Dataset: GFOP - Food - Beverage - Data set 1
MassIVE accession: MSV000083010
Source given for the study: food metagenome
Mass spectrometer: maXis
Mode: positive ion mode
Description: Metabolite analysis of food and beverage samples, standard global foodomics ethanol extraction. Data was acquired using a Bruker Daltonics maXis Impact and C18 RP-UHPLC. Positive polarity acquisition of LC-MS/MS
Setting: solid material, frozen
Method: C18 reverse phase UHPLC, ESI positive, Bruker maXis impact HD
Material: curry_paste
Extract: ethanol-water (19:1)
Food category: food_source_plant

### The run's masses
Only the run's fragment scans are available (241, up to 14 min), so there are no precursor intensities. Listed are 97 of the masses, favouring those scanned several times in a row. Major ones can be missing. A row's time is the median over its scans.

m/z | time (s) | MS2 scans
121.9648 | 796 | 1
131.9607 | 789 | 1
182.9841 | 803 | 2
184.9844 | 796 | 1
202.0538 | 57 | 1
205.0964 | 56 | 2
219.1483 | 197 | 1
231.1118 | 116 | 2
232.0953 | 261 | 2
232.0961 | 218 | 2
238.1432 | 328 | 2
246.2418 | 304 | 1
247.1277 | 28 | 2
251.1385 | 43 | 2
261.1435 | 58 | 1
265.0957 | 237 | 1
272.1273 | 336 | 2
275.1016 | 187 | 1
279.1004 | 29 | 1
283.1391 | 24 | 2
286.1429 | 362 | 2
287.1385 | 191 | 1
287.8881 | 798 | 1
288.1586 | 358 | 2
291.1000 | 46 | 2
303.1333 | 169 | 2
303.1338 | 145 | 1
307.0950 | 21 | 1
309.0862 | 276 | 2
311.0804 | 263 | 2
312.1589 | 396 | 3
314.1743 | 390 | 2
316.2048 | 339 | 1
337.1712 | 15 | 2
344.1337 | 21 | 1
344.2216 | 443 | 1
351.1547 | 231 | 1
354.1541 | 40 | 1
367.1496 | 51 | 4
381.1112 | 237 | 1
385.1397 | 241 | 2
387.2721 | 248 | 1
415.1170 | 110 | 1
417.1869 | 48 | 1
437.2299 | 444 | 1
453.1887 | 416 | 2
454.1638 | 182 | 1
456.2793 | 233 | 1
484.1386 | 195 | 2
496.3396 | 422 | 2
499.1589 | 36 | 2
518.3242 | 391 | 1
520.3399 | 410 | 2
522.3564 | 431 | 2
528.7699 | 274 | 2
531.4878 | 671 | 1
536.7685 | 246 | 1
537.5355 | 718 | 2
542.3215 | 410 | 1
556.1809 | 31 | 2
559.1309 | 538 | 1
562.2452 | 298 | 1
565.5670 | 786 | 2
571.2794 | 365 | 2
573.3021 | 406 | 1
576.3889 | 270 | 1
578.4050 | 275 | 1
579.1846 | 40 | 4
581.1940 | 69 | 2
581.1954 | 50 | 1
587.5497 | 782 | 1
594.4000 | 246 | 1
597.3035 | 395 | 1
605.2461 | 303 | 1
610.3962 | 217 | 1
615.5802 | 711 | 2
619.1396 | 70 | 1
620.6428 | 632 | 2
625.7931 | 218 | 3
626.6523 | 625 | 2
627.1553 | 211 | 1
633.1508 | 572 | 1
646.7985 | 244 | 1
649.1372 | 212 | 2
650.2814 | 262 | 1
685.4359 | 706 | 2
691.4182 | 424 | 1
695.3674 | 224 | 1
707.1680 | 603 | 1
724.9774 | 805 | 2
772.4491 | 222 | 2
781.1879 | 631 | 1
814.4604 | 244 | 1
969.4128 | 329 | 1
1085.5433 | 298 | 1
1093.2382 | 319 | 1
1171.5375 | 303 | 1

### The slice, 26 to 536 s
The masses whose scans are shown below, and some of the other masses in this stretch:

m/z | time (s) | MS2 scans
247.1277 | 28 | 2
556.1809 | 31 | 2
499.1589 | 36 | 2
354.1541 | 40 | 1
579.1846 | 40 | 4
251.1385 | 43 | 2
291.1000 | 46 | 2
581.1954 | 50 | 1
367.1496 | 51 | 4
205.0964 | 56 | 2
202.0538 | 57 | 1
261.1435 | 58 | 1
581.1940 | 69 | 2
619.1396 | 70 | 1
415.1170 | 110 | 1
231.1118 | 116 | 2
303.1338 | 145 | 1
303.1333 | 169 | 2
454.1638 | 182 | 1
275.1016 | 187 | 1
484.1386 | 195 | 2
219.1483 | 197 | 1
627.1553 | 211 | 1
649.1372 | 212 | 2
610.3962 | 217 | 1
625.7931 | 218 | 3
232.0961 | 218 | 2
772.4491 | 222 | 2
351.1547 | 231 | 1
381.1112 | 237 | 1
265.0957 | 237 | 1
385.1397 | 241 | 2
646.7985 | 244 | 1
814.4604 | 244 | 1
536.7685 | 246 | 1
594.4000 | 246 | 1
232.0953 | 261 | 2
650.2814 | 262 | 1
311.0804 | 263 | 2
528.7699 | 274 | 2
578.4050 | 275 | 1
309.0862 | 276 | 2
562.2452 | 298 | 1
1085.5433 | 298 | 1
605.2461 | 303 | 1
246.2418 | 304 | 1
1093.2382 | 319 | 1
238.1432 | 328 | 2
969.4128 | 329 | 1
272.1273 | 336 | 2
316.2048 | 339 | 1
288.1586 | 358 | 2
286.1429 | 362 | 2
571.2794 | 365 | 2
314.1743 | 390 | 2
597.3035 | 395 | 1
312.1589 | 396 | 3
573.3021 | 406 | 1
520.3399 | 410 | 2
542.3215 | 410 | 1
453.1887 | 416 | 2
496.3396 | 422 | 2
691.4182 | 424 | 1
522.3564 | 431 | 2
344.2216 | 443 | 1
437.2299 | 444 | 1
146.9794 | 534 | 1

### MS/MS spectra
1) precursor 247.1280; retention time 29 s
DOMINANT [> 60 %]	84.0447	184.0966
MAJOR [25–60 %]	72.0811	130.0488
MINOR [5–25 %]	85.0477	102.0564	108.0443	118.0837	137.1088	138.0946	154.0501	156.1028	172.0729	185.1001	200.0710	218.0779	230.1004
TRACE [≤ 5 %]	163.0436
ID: [M+H]+ of C10H18N2O5; best candidate, uncertain: gamma-glutamylvaline, CC(C)C(NC(=O)CCC(N)C(=O)O)C(=O)O. (p = 0.55). Likely class: Carboxylic acids and derivatives.
Annotated peaks: 230.1004 C10H16NO5+ (NH3 lost); 184.0966 C9H14NO3+ (CH5NO2 lost); 154.0501 C7H8NO3+; 130.0488 C5H8NO3+ (C5H11NO2 lost); 108.0443 C6H6NO+; 84.0447 C4H6NO+ (C6H13NO4 lost); 72.0811 C4H10N+ (C6H9NO5 lost)
Candidates for C10H18N2O5 [M+H]+, with the chance of each: gamma-glutamylvaline, CC(C)C(NC(=O)CCC(N)C(=O)O)C(=O)O 0.55; 2-amino-5-[[(1S)-1-carboxybutyl]amino]-5-oxopentanoic acid, CCCC(NC(=O)CCC(N)C(=O)O)C(=O)O 0.04; H-glu-val-oh, CC(C)C(NC(=O)C(N)CCC(=O)O)C(=O)O 0.03; not listed 0.38

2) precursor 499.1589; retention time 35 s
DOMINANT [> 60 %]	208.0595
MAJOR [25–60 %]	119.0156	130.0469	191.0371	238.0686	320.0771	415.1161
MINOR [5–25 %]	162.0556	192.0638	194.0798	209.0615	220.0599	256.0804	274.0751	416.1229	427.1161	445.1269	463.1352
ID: Losses from the precursor: 2 H2O to 463.1352, 3 H2O to 445.1269.

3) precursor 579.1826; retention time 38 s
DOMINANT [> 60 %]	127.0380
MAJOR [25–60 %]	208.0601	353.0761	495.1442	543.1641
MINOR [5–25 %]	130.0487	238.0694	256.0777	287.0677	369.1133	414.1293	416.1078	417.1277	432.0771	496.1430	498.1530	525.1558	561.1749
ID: Losses from the precursor: C6H10O5 to 417.1277. Formula candidates: C30H26F3N4O5+, score 0.25.

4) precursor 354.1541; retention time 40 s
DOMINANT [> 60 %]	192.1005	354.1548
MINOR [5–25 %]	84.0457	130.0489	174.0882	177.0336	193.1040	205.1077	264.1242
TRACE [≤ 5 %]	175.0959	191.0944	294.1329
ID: C17H24NO7+; most likely C17H23NO7 as [M+H]+. No structure assigned. (p = 0.70).
Annotated peaks: 354.1548 C17H24NO7+ precursor; 294.1329 C15H20NO5+ (C2H4O2 lost); 205.1077 C9H17O5+ (C8H7NO2 lost); 192.1005 C11H14NO2+ (C6H10O5 lost); 175.0959 C8H15O4+ (C9H9NO3 lost); 130.0489 C5H8NO3+

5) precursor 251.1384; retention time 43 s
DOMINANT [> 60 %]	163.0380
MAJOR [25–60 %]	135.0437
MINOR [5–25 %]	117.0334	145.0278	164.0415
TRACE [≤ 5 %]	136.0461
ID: [M+H]+ of C13H18N2O3, probably Caffeoyl putrescin, NCCCCNC(=O)C=Cc1ccc(O)c(O)c1. (p = 0.88).
Annotated peaks: 163.0380 C9H7O3+ caffeoyl acylium; 135.0437 C8H7O2+ (*C=Cc1ccc(O)c(O)c1); 117.0334 C8H5O+ (C5H14N2O2 lost)
Candidates for C13H18N2O3 [M+H]+, with the chance of each: Caffeoyl putrescin, NCCCCNC(=O)C=Cc1ccc(O)c(O)c1 0.88; not listed 0.12

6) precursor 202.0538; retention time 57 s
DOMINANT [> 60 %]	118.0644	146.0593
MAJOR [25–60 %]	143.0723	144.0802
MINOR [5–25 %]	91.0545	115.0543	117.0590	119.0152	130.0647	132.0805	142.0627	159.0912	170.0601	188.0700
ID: By mass alone: 130.0647 C9H8N+, 91.0545 C7H7+.

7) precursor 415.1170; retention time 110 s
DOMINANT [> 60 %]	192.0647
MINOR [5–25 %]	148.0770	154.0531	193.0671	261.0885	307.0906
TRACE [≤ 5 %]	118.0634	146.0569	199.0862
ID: No confident match or formula.

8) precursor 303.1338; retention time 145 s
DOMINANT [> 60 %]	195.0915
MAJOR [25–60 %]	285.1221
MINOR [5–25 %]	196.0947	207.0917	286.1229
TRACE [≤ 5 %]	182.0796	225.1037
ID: [M+H]+ of C16H18N2O4; best candidate, uncertain: Aspergillspin B, OCC(O)C(O)CC(O)c1nccc2c1[nH]c1ccccc12. (p = 0.63).
Annotated peaks: 285.1221 C16H17N2O3+ (H2O lost); 207.0917 C14H11N2+; 195.0915 C13H11N2+ (C3H8O4 lost); 182.0796 C9H12NO3+ (C7H7NO lost)
Candidates for C16H18N2O4 [M+H]+, with the chance of each: Aspergillspin B, OCC(O)C(O)CC(O)c1nccc2c1[nH]c1ccccc12 0.63; not listed 0.37

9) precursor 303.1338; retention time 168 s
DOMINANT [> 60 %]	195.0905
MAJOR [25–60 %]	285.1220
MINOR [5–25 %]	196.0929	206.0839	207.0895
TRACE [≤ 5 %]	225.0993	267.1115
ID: [M+H]+ of C16H18N2O4; best candidate, uncertain: Aspergillspin B, OCC(O)C(O)CC(O)c1nccc2c1[nH]c1ccccc12. (p = 0.63).
Annotated peaks: 285.1220 C16H17N2O3+ (H2O lost); 267.1115 C16H15N2O2+ (2 H2O lost); 207.0895 C14H11N2+; 195.0905 C13H11N2+ (C3H8O4 lost)
Candidates for C16H18N2O4 [M+H]+, with the chance of each: Aspergillspin B, OCC(O)C(O)CC(O)c1nccc2c1[nH]c1ccccc12 0.63; not listed 0.37

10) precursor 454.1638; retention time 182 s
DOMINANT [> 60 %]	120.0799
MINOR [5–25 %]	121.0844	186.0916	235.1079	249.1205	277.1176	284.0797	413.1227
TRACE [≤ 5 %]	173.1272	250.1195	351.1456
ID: C20H28N3O7S+; most likely C20H27N3O7S as [M+H]+. No structure assigned. (p = 0.82). Likely class: Carboxylic acids and derivatives.
Annotated peaks: 284.0797 C9H18NO7S+ (C11H10N2 lost); 277.1176 C14H17N2O4+ (C6H11NO3S lost); 250.1195 C9H20N3O3S+; 249.1205 C13H17N2O3+; 235.1079 C12H15N2O3+; 186.0916 C12H12NO+; 173.1272 C8H17N2O2+; 120.0799 C8H10N+
Candidates for C20H27N3O7S [M+H]+, with the chance of each: C=CC[S+]([O-])CC(NC(=O)C(Cc1ccccc1)NC(=O)CCC(N)C(=O)O)C(=O)O (in silico) 0.16; not listed 0.84

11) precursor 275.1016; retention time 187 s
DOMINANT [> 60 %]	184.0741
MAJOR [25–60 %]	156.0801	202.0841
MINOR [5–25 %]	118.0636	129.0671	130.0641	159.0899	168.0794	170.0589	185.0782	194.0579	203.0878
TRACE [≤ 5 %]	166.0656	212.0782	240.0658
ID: Formula candidates: C14H15N2O4+, score 0.78. The first would be C14H14N2O4 as [M+H]+. If C14H15N2O4+: fragment formulas: 240.0658 C14H10NO3+, 202.0841 C12H12NO2+, 194.0579 C13H8NO+, 170.0589 C11H8NO+, 168.0794 C12H10N+, 166.0656 C12H8N+, 159.0899 C10H11N2+, 156.0801 C11H10N+, 130.0641 C9H8N+, 118.0636 C8H8N+.

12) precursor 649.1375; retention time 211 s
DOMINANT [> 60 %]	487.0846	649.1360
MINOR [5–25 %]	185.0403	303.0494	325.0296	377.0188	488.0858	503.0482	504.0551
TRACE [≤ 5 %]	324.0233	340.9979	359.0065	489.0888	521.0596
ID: [M+Na]+ of C27H30O17; a weak lead is q-Gal-glu, O=c1c(OC2OC(CO)C(O)C(O)C2O)c(-c2ccc(O)c(O)c2)oc2cc(OC3OC(CO)C(O)C(O)C3O)cc(O)c12 or something close to it. (p = 0.52). Likely class: Flavonoids.
Annotated peaks: 649.1360 C27H30NaO17+ precursor; 340.9979 C9H9O14+; 325.0296 C15H10NaO7+; 303.0494 C15H11O7+; 185.0403 C6H10NaO5+
Candidates for C27H30O17 [M+Na]+, with the chance of each: q-Gal-glu, O=c1c(OC2OC(CO)C(O)C(O)C2O)c(-c2ccc(O)c(O)c2)oc2cc(OC3OC(CO)C(O)C(O)C3O)cc(O)c12 0.10; not listed 0.90

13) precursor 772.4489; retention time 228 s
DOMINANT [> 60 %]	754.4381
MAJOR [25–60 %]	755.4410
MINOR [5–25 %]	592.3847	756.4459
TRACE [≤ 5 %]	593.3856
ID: C39H66NO14+; most likely C39H65NO14 as [M+H]+. No structure assigned. (p = 0.77).
Annotated peaks: 754.4381 C39H64NO13+ (H2O lost); 592.3847 C33H54NO8+ (C6H12O6 lost)

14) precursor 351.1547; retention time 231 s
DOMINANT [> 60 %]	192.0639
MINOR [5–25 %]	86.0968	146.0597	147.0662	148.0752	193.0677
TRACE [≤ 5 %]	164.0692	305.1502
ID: Losses from the precursor: C8H13NO5 to 148.0752. By mass alone: 86.0968 C5H12N+.

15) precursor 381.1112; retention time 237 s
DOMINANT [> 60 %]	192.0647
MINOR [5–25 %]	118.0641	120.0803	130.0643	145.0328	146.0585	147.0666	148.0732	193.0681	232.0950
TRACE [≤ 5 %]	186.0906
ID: By mass alone: 130.0643 C9H8N+, 120.0803 C8H10N+, 118.0641 C8H8N+. Formula candidates: C17H21N2O6S+, score 0.45.

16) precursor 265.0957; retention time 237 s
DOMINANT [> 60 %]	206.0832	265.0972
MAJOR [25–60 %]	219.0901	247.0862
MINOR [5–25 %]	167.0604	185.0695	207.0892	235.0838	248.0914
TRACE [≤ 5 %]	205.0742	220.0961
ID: [M+H]+ of C16H12N2O2, probably Perlolyrine, OCc1ccc(-c2nccc3c2[nH]c2ccccc23)o1. (p = 0.74).
Annotated peaks: 265.0972 C16H13N2O2+ precursor; 247.0862 C16H11N2O+ (H2O lost); 235.0838 C15H11N2O+ (CH2O lost); 219.0901 C15H11N2+ (CH2O2 lost); 206.0832 C14H10N2+•; 205.0742 C14H9N2+ (C2H4O2 lost); 185.0695 C11H9N2O+ (C5H4O lost); 167.0604 C11H7N2+ (*c1nccc2c1[nH]c1ccccc12)
Candidates for C16H12N2O2 [M+H]+, with the chance of each: Perlolyrine, OCc1ccc(-c2nccc3c2[nH]c2ccccc23)o1 0.74; not listed 0.26

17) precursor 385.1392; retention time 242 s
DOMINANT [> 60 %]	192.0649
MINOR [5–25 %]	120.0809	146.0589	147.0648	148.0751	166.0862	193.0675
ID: Tentative composition C20H21N2O6+. (p = 0.60).
Annotated peaks: 192.0649 C10H10NO3+ (C10H11NO3 lost); 166.0862 C9H12NO2+; 148.0751 C9H10NO+; 147.0648 C6H11O4+; 146.0589 C9H8NO+; 120.0809 C8H10N+

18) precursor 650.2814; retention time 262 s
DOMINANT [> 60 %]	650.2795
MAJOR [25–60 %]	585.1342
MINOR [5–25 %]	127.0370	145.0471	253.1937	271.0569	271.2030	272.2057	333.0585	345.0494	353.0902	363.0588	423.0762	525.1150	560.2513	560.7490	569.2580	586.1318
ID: Tentative composition C33H40N5O9+. Another ion of the same compound would help confirm this. (p = 0.63).
Annotated peaks: 650.2795 C33H40N5O9+ precursor; 569.2580 C29H37N4O8+ (C4H3NO lost); 560.2513 C30H34N5O6+ (C3H6O3 lost); 423.0762 C19H13N5O7+•; 363.0588 C19H11N2O6+; 353.0902 C22H13N2O3+; 253.1937 C19H25+; 127.0370 C4H5N3O2+•

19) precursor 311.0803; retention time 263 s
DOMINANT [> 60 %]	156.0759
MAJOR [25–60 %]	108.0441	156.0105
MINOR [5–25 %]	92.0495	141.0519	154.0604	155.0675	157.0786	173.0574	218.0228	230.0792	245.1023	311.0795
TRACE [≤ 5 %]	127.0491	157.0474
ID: [M+H]+ of C12H14N4O4S, probably Sulfadimethoxine, COc1cc(NS(=O)(=O)c2ccc(N)cc2)nc(OC)n1. (p = 0.79). Likely class: Benzene and substituted derivatives.
Annotated peaks: 311.0795 C12H15N4O4S+ precursor; 245.1023 C12H13N4O2+ (H2O2S lost); 218.0228 C6H8N3O4S+ (*S(=O)(=O)Nc1cc(OC)nc(OC)n1); 156.0759 C6H10N3O2+ (*Nc1cc(OC)nc(OC)n1); 156.0105 C6H6NO2S+ (*S(=O)(=O)c1ccc(N)cc1); 154.0604 C6H8N3O2+ (*Nc1cc(OC)nc(OC)n1); 127.0491 C5H7N2O2+ (C7H8N2O2S lost); 108.0441 C6H6NO+; 92.0495 C6H6N+ (*c1ccc(N)cc1)
Candidates for C12H14N4O4S [M+H]+, with the chance of each: Sulfadimethoxine, COc1cc(NS(=O)(=O)c2ccc(N)cc2)nc(OC)n1 0.79; sulphamoprine, COc1cc(OC)nc(NS(=O)(=O)c2ccc(N)cc2)n1 0.09; Sulfadoxine, COc1ncnc(NS(=O)(=O)c2ccc(N)cc2)c1OC 0.05; not listed 0.07

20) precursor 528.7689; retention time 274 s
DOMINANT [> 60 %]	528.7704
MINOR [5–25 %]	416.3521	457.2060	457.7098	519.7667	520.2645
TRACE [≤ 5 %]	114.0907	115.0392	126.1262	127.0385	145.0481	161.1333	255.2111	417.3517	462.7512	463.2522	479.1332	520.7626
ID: By mass alone: 126.1262 C8H16N+, 115.0392 C5H7O3+.

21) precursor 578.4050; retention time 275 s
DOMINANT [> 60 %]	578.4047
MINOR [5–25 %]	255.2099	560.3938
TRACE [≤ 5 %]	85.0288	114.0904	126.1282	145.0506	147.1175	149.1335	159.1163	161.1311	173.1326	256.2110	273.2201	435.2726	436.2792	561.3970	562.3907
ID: Likely CC1CCC2(NC1)OC1CC3C4CCC5CC(OC6OC(CO)C(O)C(O)C6O)CCC5(C)C4CCC3(C)C1C2C or a close isomer (C33H55NO7, [M+H]+). (p = 0.71).
Annotated peaks: 578.4047 C33H56NO7+ precursor; 560.3938 C33H54NO6+ (H2O lost); 435.2726 C25H39O6+ (C8H17NO lost); 273.2201 C19H29O+; 255.2099 C19H27+; 173.1326 C13H17+; 161.1311 C12H17+; 159.1163 C12H15+; 126.1282 C8H16N+; 114.0904 C6H12NO+; 85.0288 C4H5O2+

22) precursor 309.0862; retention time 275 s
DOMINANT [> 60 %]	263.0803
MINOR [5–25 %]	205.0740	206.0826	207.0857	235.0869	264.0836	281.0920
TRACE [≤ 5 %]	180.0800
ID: [M+H]+ of C17H12N2O4, probably Flazin, O=C(O)c1cc2c([nH]c3ccccc32)c(-c2ccc(CO)o2)n1. (p = 0.81). Likely class: Harmala alkaloids.
Annotated peaks: 281.0920 C16H13N2O3+ (CO lost); 263.0803 C16H11N2O2+ (CH2O2 lost); 235.0869 C15H11N2O+ (C2H2O3 lost); 206.0826 C14H10N2+•; 205.0740 C14H9N2+ (C3H4O4 lost); 180.0800 C13H10N+ (C4H3NO4 lost)
Candidates for C17H12N2O4 [M+H]+, with the chance of each: Flazin, O=C(O)c1cc2c([nH]c3ccccc32)c(-c2ccc(CO)o2)n1 0.81; not listed 0.19

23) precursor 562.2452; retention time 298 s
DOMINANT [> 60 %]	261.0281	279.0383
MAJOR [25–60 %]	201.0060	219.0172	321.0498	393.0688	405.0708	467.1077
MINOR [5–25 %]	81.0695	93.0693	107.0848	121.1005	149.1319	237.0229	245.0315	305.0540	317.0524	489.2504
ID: By mass alone: 149.1319 C11H17+, 121.1005 C9H13+, 107.0848 C8H11+, 93.0693 C7H9+, 81.0695 C6H9+.

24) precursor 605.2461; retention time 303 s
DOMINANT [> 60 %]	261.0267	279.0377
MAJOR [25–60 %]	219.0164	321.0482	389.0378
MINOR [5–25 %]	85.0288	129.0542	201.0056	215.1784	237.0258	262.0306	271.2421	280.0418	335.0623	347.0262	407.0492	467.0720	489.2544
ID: By mass alone: 85.0288 C4H5O2+.

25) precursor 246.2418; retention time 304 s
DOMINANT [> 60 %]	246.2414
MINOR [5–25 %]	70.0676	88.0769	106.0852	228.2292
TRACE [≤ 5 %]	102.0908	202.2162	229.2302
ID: The ion is C14H32NO2+. This scan alone may not settle the call.

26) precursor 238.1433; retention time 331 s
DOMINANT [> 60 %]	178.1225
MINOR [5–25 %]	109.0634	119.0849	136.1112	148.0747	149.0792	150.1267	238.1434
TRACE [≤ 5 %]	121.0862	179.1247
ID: C13H20NO3+; most likely C13H19NO3 as [M+H]+. No structure assigned. (p = 0.89).
Annotated peaks: 238.1434 C13H20NO3+ precursor; 178.1225 C11H16NO+ (C2H4O2 lost); 150.1267 C10H16N+ (C3H4O3 lost); 148.0747 C9H10NO+ (C4H10O2 lost); 136.1112 C9H14N+ (C4H6O3 lost); 121.0862 C5H13O3+ (C8H7N lost); 119.0849 C9H11+ (C4H9NO3 lost); 109.0634 C7H9O+ (C6H11NO2 lost)

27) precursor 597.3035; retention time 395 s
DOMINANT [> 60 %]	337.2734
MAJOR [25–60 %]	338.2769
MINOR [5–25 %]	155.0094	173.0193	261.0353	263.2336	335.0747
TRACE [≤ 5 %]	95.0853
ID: A weak lead: LPI 18:2, C27H49O12P, [M+H]+. (p = 0.67).
Annotated peaks: 337.2734 C21H37O3+; 335.0747 C9H20O11P+; 261.0353 C6H14O9P+; 173.0193 C3H10O6P+; 155.0094 C3H8O5P+; 95.0853 C7H11+

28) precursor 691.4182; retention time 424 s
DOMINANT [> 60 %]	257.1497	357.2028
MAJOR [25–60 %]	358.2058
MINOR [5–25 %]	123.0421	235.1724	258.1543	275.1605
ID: Tentative composition C40H60NaO8+. (p = 0.82). Likely class: Prenol lipids.
Annotated peaks: 275.1605 C15H24NaO3+; 257.1497 C15H22NaO2+; 123.0421 C5H8NaO2+

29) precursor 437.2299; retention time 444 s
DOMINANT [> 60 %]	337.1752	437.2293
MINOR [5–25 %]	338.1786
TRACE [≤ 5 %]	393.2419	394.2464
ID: Tentative composition C25H34NaO5+. (p = 0.66).
Annotated peaks: 437.2293 C25H34NaO5+ precursor; 337.1752 C20H26NaO3+ (C5H8O2 lost)

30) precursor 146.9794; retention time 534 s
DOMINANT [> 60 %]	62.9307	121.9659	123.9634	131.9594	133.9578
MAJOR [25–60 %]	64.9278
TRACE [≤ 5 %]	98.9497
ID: Reads as inorganic or metal-containing ion. (p = 0.80)

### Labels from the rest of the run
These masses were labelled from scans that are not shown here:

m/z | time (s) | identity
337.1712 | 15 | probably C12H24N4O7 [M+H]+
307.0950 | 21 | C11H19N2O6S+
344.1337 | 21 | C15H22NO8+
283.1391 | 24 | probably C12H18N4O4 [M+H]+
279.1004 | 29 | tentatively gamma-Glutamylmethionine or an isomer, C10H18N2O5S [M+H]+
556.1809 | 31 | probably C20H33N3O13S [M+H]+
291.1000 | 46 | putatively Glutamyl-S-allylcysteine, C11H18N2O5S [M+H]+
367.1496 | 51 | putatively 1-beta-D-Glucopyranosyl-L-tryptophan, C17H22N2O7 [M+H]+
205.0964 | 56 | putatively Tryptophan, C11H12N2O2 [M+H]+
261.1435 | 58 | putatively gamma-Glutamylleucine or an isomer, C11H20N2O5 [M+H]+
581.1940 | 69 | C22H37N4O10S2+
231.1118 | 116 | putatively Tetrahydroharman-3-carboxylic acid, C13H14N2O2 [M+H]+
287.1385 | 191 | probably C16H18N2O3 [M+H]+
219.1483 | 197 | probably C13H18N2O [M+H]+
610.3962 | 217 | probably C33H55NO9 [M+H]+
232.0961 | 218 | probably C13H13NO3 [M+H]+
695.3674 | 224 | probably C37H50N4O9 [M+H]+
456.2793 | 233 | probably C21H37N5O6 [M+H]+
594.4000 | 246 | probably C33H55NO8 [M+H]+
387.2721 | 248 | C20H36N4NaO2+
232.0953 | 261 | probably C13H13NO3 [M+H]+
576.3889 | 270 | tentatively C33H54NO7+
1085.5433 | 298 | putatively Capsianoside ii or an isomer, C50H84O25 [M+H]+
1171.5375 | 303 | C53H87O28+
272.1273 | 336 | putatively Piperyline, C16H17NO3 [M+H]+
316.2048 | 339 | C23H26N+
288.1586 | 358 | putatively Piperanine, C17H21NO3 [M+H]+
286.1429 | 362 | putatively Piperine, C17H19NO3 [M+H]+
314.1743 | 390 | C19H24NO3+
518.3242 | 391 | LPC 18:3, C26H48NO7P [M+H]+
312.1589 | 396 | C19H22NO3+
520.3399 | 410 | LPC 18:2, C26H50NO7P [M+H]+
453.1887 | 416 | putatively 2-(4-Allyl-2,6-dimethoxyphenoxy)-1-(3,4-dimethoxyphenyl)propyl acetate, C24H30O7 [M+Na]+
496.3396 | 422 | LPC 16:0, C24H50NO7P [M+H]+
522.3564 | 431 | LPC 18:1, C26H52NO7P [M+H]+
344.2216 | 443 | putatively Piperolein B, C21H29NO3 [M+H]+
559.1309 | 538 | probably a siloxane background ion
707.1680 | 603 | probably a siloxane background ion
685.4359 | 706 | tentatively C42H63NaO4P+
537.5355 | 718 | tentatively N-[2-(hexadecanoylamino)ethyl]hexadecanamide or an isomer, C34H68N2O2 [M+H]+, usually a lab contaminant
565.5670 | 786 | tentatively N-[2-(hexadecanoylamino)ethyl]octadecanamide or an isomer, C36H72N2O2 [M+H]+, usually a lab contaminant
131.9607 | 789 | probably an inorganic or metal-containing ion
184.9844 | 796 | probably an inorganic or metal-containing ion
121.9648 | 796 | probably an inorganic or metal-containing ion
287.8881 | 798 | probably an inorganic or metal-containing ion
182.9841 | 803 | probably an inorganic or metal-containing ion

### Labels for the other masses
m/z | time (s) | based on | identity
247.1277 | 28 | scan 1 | tentatively gamma-glutamylvaline, C10H18N2O5 [M+H]+
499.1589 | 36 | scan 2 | no label
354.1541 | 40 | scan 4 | probably C17H23NO7 [M+H]+
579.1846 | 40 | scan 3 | no label
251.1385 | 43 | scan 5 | likely Caffeoyl putrescin, C13H18N2O3 [M+H]+
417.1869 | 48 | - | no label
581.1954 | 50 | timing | probably [2M+H]+ of the molecule that gives 291.1000 (putatively Glutamyl-S-allylcysteine)
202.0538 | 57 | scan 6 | no label
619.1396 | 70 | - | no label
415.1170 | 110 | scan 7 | no label
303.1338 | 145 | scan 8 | tentatively Aspergillspin B, C16H18N2O4 [M+H]+
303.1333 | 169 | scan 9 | tentatively Aspergillspin B, C16H18N2O4 [M+H]+
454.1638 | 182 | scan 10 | probably C20H27N3O7S [M+H]+
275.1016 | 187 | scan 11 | no label
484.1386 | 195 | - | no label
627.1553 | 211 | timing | probably [M+H]+ of the molecule that gives 649.1372 (tentatively q-Gal-glu or an isomer)
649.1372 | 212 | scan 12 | tentatively q-Gal-glu or an isomer, C27H30O17 [M+Na]+
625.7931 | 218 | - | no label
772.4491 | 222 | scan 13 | probably C39H65NO14 [M+H]+
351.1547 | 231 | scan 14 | no label
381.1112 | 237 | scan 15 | no label
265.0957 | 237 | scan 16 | likely Perlolyrine, C16H12N2O2 [M+H]+
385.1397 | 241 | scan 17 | tentatively C20H21N2O6+
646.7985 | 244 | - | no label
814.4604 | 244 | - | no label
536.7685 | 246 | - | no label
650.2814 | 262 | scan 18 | tentatively C33H40N5O9+
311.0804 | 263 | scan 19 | likely Sulfadimethoxine, C12H14N4O4S [M+H]+, often an added standard
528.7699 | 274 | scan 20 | no label
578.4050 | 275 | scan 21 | likely CC1CCC2(NC1)OC1CC3C4CCC5CC(OC6OC(CO)C(O)C(O)C6O)CCC5(C)C4CCC3(C)C1C2C or an isomer, C33H55NO7 [M+H]+
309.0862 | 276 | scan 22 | likely Flazin, C17H12N2O4 [M+H]+
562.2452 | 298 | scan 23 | no label
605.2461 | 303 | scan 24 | no label
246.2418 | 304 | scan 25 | probably C14H32NO2+
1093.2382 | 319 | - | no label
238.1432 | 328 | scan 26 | probably C13H19NO3 [M+H]+
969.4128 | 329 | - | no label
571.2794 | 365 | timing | probably [2M+H]+ of the molecule that gives 286.1429 (putatively Piperine)
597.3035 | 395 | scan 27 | tentatively LPI 18:2, C27H49O12P [M+H]+
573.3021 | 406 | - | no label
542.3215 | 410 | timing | probably [M+Na]+ of the molecule that gives 520.3399 (LPC 18:2)
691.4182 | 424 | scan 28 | tentatively C40H60NaO8+
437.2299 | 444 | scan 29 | tentatively C25H34NaO5+
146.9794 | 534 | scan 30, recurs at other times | probably an inorganic or metal-containing ion (perhaps background, or a peak's tail)
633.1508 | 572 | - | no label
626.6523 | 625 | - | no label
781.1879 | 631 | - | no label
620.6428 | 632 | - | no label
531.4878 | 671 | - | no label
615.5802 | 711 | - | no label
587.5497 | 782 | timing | probably [M+Na]+ of the molecule that gives 565.5670 (tentatively N-[2-(hexadecanoylamino)ethyl]octadecanamide or an isomer), usually a lab contaminant
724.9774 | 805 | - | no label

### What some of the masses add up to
- At 46 s, 2 masses probably come from one molecule, putatively Glutamyl-S-allylcysteine (C11H18N2O5S): 291.1000 [M+H]+ and 581.1954 [2M+H]+.
- At 212 s, 2 masses probably come from one molecule, tentatively q-Gal-glu or an isomer (C27H30O17): 649.1372 [M+Na]+ and 627.1553 [M+H]+.
- At 362 s, 2 masses probably come from one molecule, putatively Piperine (C17H19NO3): 286.1429 [M+H]+ and 571.2794 [2M+H]+.
- At 410 s, 2 masses probably come from one molecule, LPC 18:2 (C26H50NO7P): 520.3399 [M+H]+ and 542.3215 [M+Na]+.
- At 786 s, 2 masses probably come from one molecule, tentatively N-[2-(hexadecanoylamino)ethyl]octadecanamide or an isomer (C36H72N2O2), usually a lab contaminant: 565.5670 [M+H]+ and 587.5497 [M+Na]+.